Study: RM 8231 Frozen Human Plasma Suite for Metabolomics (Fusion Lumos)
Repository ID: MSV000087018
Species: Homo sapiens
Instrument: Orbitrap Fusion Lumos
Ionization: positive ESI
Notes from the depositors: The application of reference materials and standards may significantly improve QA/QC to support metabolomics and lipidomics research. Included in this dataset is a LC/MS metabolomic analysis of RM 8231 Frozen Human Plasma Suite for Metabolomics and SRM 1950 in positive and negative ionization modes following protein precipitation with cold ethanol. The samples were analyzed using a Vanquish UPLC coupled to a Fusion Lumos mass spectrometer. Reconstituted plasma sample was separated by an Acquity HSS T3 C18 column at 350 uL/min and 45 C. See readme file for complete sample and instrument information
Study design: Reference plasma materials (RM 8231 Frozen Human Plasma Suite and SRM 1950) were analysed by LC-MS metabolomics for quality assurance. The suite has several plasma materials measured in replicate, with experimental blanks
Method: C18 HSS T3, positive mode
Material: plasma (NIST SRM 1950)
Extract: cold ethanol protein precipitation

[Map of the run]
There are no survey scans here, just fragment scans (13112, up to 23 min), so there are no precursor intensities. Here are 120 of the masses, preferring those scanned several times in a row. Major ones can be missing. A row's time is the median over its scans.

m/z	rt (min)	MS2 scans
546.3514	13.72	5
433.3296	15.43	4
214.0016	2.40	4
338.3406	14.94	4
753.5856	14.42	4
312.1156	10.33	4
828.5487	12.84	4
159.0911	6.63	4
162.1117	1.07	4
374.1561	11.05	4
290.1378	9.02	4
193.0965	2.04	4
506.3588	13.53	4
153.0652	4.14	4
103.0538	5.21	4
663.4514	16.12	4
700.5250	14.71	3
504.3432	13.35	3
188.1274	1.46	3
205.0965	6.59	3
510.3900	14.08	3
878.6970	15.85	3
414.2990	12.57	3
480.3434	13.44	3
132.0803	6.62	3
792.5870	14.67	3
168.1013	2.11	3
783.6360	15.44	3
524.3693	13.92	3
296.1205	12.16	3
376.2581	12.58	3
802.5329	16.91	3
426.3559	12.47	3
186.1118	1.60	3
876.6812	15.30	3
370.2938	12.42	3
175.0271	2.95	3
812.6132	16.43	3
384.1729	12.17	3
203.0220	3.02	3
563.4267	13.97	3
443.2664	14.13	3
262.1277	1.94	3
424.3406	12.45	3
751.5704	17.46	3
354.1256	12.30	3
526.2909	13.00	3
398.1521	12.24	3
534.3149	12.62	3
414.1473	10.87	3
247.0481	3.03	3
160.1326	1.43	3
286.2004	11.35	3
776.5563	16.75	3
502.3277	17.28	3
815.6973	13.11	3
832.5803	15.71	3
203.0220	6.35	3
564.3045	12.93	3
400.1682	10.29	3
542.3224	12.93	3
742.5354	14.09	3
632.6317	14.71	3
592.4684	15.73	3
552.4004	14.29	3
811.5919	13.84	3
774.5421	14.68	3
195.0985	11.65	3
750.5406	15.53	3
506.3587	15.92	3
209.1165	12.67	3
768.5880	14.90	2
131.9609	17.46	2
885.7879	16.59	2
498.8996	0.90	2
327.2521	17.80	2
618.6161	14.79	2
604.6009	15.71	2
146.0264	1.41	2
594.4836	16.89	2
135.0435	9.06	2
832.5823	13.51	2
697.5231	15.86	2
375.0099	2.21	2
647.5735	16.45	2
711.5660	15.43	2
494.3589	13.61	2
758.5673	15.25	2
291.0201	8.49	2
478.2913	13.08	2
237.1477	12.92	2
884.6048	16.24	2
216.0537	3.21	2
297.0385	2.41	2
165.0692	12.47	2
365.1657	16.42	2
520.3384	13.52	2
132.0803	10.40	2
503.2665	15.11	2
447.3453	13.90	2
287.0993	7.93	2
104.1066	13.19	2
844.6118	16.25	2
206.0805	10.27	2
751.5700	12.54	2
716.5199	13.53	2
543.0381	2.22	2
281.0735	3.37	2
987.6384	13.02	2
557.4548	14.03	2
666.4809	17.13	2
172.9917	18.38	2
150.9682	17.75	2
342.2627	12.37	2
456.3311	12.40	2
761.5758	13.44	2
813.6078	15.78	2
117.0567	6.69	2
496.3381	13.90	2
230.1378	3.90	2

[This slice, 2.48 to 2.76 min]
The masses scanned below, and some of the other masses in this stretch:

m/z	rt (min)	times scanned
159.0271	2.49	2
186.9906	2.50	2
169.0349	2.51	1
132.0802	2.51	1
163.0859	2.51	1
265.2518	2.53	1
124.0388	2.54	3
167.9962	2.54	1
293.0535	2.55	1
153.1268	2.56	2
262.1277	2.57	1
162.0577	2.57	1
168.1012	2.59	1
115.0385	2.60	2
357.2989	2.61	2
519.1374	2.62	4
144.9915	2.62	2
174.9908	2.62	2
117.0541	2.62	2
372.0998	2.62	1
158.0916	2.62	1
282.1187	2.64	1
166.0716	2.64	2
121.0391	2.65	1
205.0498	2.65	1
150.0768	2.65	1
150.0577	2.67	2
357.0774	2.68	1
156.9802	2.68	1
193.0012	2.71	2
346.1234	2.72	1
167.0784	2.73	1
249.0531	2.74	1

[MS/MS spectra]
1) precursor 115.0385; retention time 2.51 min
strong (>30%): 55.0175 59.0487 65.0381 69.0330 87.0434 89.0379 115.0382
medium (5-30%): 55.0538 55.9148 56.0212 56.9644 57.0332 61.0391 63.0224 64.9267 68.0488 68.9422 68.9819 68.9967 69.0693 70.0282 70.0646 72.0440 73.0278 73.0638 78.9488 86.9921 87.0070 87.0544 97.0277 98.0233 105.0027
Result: Mass differences fit CO to 87.0434, C2H4 to 87.0070, CH2O2 to 69.0330, C2H4O2 to 55.0175. Small ions: 97.0277 C5H5O2+, 87.0434 C4H7O2+, 87.0070 C3H3O3+, 73.0278 C3H5O2+, 70.0282 C3H4NO+, 69.0330 C4H5O+, 65.0381 C5H5+, 63.0224 C5H3+, 59.0487 C3H7O+, 57.0332 C3H5O+, 55.0538 C4H7+, 55.0175 C3H3O+.

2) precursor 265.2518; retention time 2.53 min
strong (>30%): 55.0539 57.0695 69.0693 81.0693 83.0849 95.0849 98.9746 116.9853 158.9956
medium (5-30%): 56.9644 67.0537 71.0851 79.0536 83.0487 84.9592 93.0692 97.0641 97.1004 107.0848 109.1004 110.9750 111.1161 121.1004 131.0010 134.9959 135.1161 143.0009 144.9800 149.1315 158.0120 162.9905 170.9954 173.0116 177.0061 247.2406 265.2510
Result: Ion formula C18H33O+; adduct and structure open. Confidence 0.96.
Annotated peaks:
- m/z 55.0539 C4H7+
- m/z 57.0695 C4H9+
- m/z 67.0537 C5H7+ loss of C13H26O
- m/z 69.0693 C5H9+ loss of C13H24O
- m/z 71.0851 C5H11+ loss of C13H22O
- m/z 79.0536 C6H7+ loss of C12H26O
- m/z 81.0693 C6H9+ loss of C12H24O
- m/z 83.0487 C5H7O+ loss of C13H26
- m/z 83.0849 C6H11+ loss of C12H22O
- m/z 93.0692 C7H9+ loss of C11H24O
- m/z 95.0849 C7H11+ loss of C11H22O
- m/z 97.0641 C6H9O+ loss of C12H24
- m/z 97.1004 C7H13+ loss of C11H20O
- m/z 107.0848 C8H11+ loss of C10H22O
- m/z 109.1004 C8H13+ loss of C10H20O
- m/z 111.1161 C8H15+ loss of C10H18O
- m/z 121.1004 C9H13+ loss of C9H20O
- m/z 135.1161 C10H15+ loss of C8H18O
- m/z 149.1315 C11H17+ loss of C7H16O
- m/z 247.2406 C18H31+ loss of H2O
- m/z 265.2510 C18H33O+ precursor

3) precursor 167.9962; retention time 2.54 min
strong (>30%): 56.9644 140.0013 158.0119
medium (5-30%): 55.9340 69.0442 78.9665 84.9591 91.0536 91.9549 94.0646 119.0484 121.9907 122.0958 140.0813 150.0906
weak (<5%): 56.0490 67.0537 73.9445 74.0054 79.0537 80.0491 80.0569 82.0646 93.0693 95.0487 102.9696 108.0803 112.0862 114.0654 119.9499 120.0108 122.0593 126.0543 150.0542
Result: Reads as calcium adduct ion (CaC5H6NO3+). Confidence 0.65.

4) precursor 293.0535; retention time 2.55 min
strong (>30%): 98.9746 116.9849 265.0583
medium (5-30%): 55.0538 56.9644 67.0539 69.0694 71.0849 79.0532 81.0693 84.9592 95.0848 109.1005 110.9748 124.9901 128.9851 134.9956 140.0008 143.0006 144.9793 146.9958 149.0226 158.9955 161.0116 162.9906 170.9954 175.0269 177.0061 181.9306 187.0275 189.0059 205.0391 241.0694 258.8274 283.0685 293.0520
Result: Reads as calcium adduct ion (CaC9H17O8+). Confidence 0.96.

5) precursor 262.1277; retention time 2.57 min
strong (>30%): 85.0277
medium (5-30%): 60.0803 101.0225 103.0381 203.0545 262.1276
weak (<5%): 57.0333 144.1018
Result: C11H19NO6, seen as [M+H]+: CAR 4:1;O2.
Annotated peaks:
- m/z 57.0333 C3H5O+
- m/z 60.0803 C3H10N+
- m/z 85.0277 C4H5O2+ loss of C7H15NO4
- m/z 101.0225 C4H5O3+ loss of C7H15NO3
- m/z 103.0381 C4H7O3+ loss of C7H13NO3
- m/z 144.1018 C7H14NO2+ loss of C4H6O4
- m/z 203.0545 C8H11O6+ loss of C3H9N
- m/z 262.1276 C11H20NO6+ precursor

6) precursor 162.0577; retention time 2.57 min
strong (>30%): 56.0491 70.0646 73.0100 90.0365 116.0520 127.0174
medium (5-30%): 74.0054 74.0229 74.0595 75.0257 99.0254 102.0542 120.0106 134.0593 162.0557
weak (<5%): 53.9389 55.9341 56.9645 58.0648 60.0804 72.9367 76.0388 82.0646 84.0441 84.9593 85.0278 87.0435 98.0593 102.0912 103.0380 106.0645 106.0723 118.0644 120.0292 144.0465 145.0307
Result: Ion formula C6H12NO2S+; adduct and structure open. Confidence 0.99. Likely class: Carboxylic acids and derivatives.
Annotated peaks:
- m/z 56.0491 C3H6N+ loss of C3H6O2S
- m/z 60.0804 C3H10N+ loss of C3H2O2S
- m/z 70.0646 C4H8N+ loss of C2H4O2S
- m/z 73.0100 C3H5S+ loss of C3H7NO2
- m/z 74.0054 C2H4NS+ loss of C4H8O2
- m/z 74.0229 C2H4NO2+ loss of C4H8S
- m/z 74.0595 C3H8NO+ loss of C3H4OS
- m/z 75.0257 C3H7S+ loss of C3H5NO2
- m/z 82.0646 C5H8N+ loss of CH4O2S
- m/z 85.0278 C4H5O2+ loss of C2H7NS
- m/z 90.0365 C3H8NS+ loss of C3H4O2
- m/z 98.0593 C5H8NO+ loss of CH4OS
- m/z 99.0254 C5H7S+ loss of CH5NO2
- m/z 102.0542 C4H8NO2+ loss of C2H4S
- m/z 116.0520 C5H10NS+ loss of CH2O2
- m/z 120.0106 C3H6NO2S+ loss of C3H6
- m/z 162.0557 C6H12NO2S+ precursor

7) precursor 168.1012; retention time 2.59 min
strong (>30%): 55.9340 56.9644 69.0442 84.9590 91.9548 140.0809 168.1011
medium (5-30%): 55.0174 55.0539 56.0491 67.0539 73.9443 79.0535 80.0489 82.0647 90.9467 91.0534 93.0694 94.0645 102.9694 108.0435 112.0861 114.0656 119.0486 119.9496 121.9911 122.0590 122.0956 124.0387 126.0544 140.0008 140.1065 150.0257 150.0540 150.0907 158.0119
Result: Ion formula probably C9H14NO2+. Some main peaks are unassigned, so the spectrum may be mixed.

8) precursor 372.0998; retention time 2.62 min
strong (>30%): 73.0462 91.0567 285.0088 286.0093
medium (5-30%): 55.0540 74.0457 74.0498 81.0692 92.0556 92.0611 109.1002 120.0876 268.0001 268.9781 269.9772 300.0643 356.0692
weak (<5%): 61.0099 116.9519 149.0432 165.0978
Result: Small ions: 109.1002 C8H13+, 81.0692 C6H9+, 55.0540 C4H7+.

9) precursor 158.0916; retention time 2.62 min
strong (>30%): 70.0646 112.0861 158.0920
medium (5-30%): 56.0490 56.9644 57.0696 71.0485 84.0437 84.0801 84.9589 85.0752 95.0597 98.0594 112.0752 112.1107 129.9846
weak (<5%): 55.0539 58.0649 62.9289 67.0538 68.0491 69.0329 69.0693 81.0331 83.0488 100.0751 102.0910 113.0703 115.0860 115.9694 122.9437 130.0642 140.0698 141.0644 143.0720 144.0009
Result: Ion C6H12N3O2+, likely [M+H]+ of C6H11N3O2; structure open. Confidence 0.85.
Chance of each structure for C6H11N3O2 [M+H]+:
- 2-amino-5-(cyanoamino)pentanoic acid, N#CNCCCC(N)C(=O)O: 0.21
- NC1=NCCCC(C(=O)O)N1: 0.04
- not listed: 0.75
Annotated peaks:
- m/z 55.0539 C4H7+ loss of C2H5N3O2
- m/z 56.0490 C3H6N+ loss of C3H6N2O2
- m/z 57.0696 C4H9+ loss of C2H3N3O2
- m/z 58.0649 C3H8N+ loss of C3H4N2O2
- m/z 68.0491 C4H6N+ loss of C2H6N2O2
- m/z 70.0646 C4H8N+ loss of C2H4N2O2
- m/z 71.0485 C4H7O+ loss of C2H5N3O
- m/z 84.0437 C4H6NO+ loss of C2H6N2O
- m/z 84.0801 C5H10N+ loss of CH2N2O2
- m/z 85.0752 C4H9N2+ loss of C2H3NO2
- m/z 95.0597 C5H7N2+ loss of CH5NO2
- m/z 98.0594 C5H8NO+ loss of CH4N2O
- m/z 112.0861 C5H10N3+ loss of CH2O2
- m/z 158.0920 C6H12N3O2+ precursor

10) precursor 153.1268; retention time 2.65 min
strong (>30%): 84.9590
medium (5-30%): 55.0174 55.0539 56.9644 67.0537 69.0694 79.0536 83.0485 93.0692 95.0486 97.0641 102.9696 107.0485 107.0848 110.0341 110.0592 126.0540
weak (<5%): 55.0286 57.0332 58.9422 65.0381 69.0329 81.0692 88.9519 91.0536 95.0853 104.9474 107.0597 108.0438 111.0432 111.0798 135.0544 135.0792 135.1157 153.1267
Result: Ion C10H17O+, likely [M+H]+ of C10H16O; structure open. Some main peaks are unassigned, so the spectrum may be mixed.

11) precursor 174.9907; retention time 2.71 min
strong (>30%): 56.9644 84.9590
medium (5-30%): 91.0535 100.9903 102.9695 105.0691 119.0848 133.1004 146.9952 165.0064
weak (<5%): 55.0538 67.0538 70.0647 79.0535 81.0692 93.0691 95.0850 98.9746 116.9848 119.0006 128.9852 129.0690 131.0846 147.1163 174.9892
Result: Reads as calcium adduct ion (CaC4H7O5+). This scan alone may not settle the call. Confidence 0.91.

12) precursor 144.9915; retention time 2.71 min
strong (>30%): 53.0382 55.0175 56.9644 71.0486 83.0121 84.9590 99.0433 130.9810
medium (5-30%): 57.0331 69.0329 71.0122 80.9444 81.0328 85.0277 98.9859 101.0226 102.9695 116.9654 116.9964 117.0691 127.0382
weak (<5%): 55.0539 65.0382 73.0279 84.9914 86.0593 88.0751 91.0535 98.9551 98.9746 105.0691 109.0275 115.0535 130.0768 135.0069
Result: Small ions: 83.0121 C4H3O2+, 71.0122 C3H3O2+.

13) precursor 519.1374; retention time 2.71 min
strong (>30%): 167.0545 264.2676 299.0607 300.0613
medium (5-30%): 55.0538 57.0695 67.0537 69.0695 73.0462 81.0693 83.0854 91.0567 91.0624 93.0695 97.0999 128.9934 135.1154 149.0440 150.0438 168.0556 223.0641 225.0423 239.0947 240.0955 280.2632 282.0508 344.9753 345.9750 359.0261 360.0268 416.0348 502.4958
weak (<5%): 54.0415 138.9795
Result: Likely siloxane background ion. This scan alone may not settle the call. Confidence 0.93.

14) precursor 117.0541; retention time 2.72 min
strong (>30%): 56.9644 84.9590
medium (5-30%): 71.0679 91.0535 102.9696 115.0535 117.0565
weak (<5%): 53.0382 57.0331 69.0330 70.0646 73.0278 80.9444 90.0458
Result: Ion formula probably C5H9O3+. This spectrum alone may not be enough to confirm it. Some main peaks are unassigned, so the spectrum may be mixed.

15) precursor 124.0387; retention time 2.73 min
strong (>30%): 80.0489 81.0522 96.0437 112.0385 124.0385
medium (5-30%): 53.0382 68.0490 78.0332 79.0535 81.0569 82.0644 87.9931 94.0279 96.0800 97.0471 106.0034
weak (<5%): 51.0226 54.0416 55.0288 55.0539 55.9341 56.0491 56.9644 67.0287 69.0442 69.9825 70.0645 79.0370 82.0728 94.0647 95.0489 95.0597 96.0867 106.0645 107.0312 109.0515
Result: Ion C6H6NO2+, likely [M+H]+ of C6H5NO2; structure open. Confidence 0.81.
Annotated peaks:
- m/z 53.0382 C4H5+ loss of C2HNO2
- m/z 68.0490 C4H6N+ loss of C2O2
- m/z 78.0332 C5H4N+ loss of CH2O2
- m/z 80.0489 C5H6N+ loss of CO2
- m/z 94.0279 C5H4NO+ loss of CH2O
- m/z 96.0437 C5H6NO+ loss of CO
- m/z 124.0385 C6H6NO2+ precursor

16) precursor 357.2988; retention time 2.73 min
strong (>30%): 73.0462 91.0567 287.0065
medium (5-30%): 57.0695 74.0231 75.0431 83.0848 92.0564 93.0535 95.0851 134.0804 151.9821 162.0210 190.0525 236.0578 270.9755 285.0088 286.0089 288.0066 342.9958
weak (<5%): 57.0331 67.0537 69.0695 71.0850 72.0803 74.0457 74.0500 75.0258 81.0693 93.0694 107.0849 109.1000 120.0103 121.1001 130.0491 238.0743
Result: Ion formula probably C21H41O4+. Some main peaks are unassigned, so the spectrum may be mixed.

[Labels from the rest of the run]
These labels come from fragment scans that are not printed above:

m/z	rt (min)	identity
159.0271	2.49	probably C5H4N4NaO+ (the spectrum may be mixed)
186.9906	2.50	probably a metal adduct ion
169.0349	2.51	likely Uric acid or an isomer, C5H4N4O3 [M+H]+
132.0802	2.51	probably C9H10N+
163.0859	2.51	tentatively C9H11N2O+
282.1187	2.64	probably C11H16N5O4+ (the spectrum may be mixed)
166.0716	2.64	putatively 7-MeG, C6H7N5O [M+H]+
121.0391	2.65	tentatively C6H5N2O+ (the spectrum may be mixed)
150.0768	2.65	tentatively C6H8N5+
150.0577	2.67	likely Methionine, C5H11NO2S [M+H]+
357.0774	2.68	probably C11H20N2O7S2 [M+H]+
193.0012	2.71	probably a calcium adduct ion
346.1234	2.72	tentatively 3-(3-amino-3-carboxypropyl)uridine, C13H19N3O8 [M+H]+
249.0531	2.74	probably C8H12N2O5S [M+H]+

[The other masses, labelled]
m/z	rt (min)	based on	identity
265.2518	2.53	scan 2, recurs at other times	C18H33O+ (perhaps background, or a peak's tail)
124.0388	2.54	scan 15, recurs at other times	probably C6H5NO2 [M+H]+ (perhaps background, or a peak's tail)
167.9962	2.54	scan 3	probably a calcium adduct ion
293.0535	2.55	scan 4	probably a calcium adduct ion
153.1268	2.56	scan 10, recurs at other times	probably C10H16O [M+H]+ (the spectrum may be mixed) (perhaps background, or a peak's tail)
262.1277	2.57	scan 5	putatively CAR 4:1;O2, C11H19NO6 [M+H]+
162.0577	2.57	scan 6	C6H12NO2S+
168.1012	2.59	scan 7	tentatively C9H14NO2+ (the spectrum may be mixed)
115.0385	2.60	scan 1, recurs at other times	no label (perhaps background, or a peak's tail)
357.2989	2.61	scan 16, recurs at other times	tentatively C21H41O4+ (the spectrum may be mixed) (perhaps background, or a peak's tail)
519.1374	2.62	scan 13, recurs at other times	probably a siloxane background ion (perhaps background, or a peak's tail)
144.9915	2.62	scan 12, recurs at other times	no label (perhaps background, or a peak's tail)
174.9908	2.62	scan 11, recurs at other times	probably a calcium adduct ion (perhaps background, or a peak's tail)
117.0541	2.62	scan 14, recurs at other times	tentatively C5H9O3+ (the spectrum may be mixed) (perhaps background, or a peak's tail)
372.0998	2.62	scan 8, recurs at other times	no label (perhaps background, or a peak's tail)
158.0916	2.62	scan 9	probably C6H11N3O2 [M+H]+
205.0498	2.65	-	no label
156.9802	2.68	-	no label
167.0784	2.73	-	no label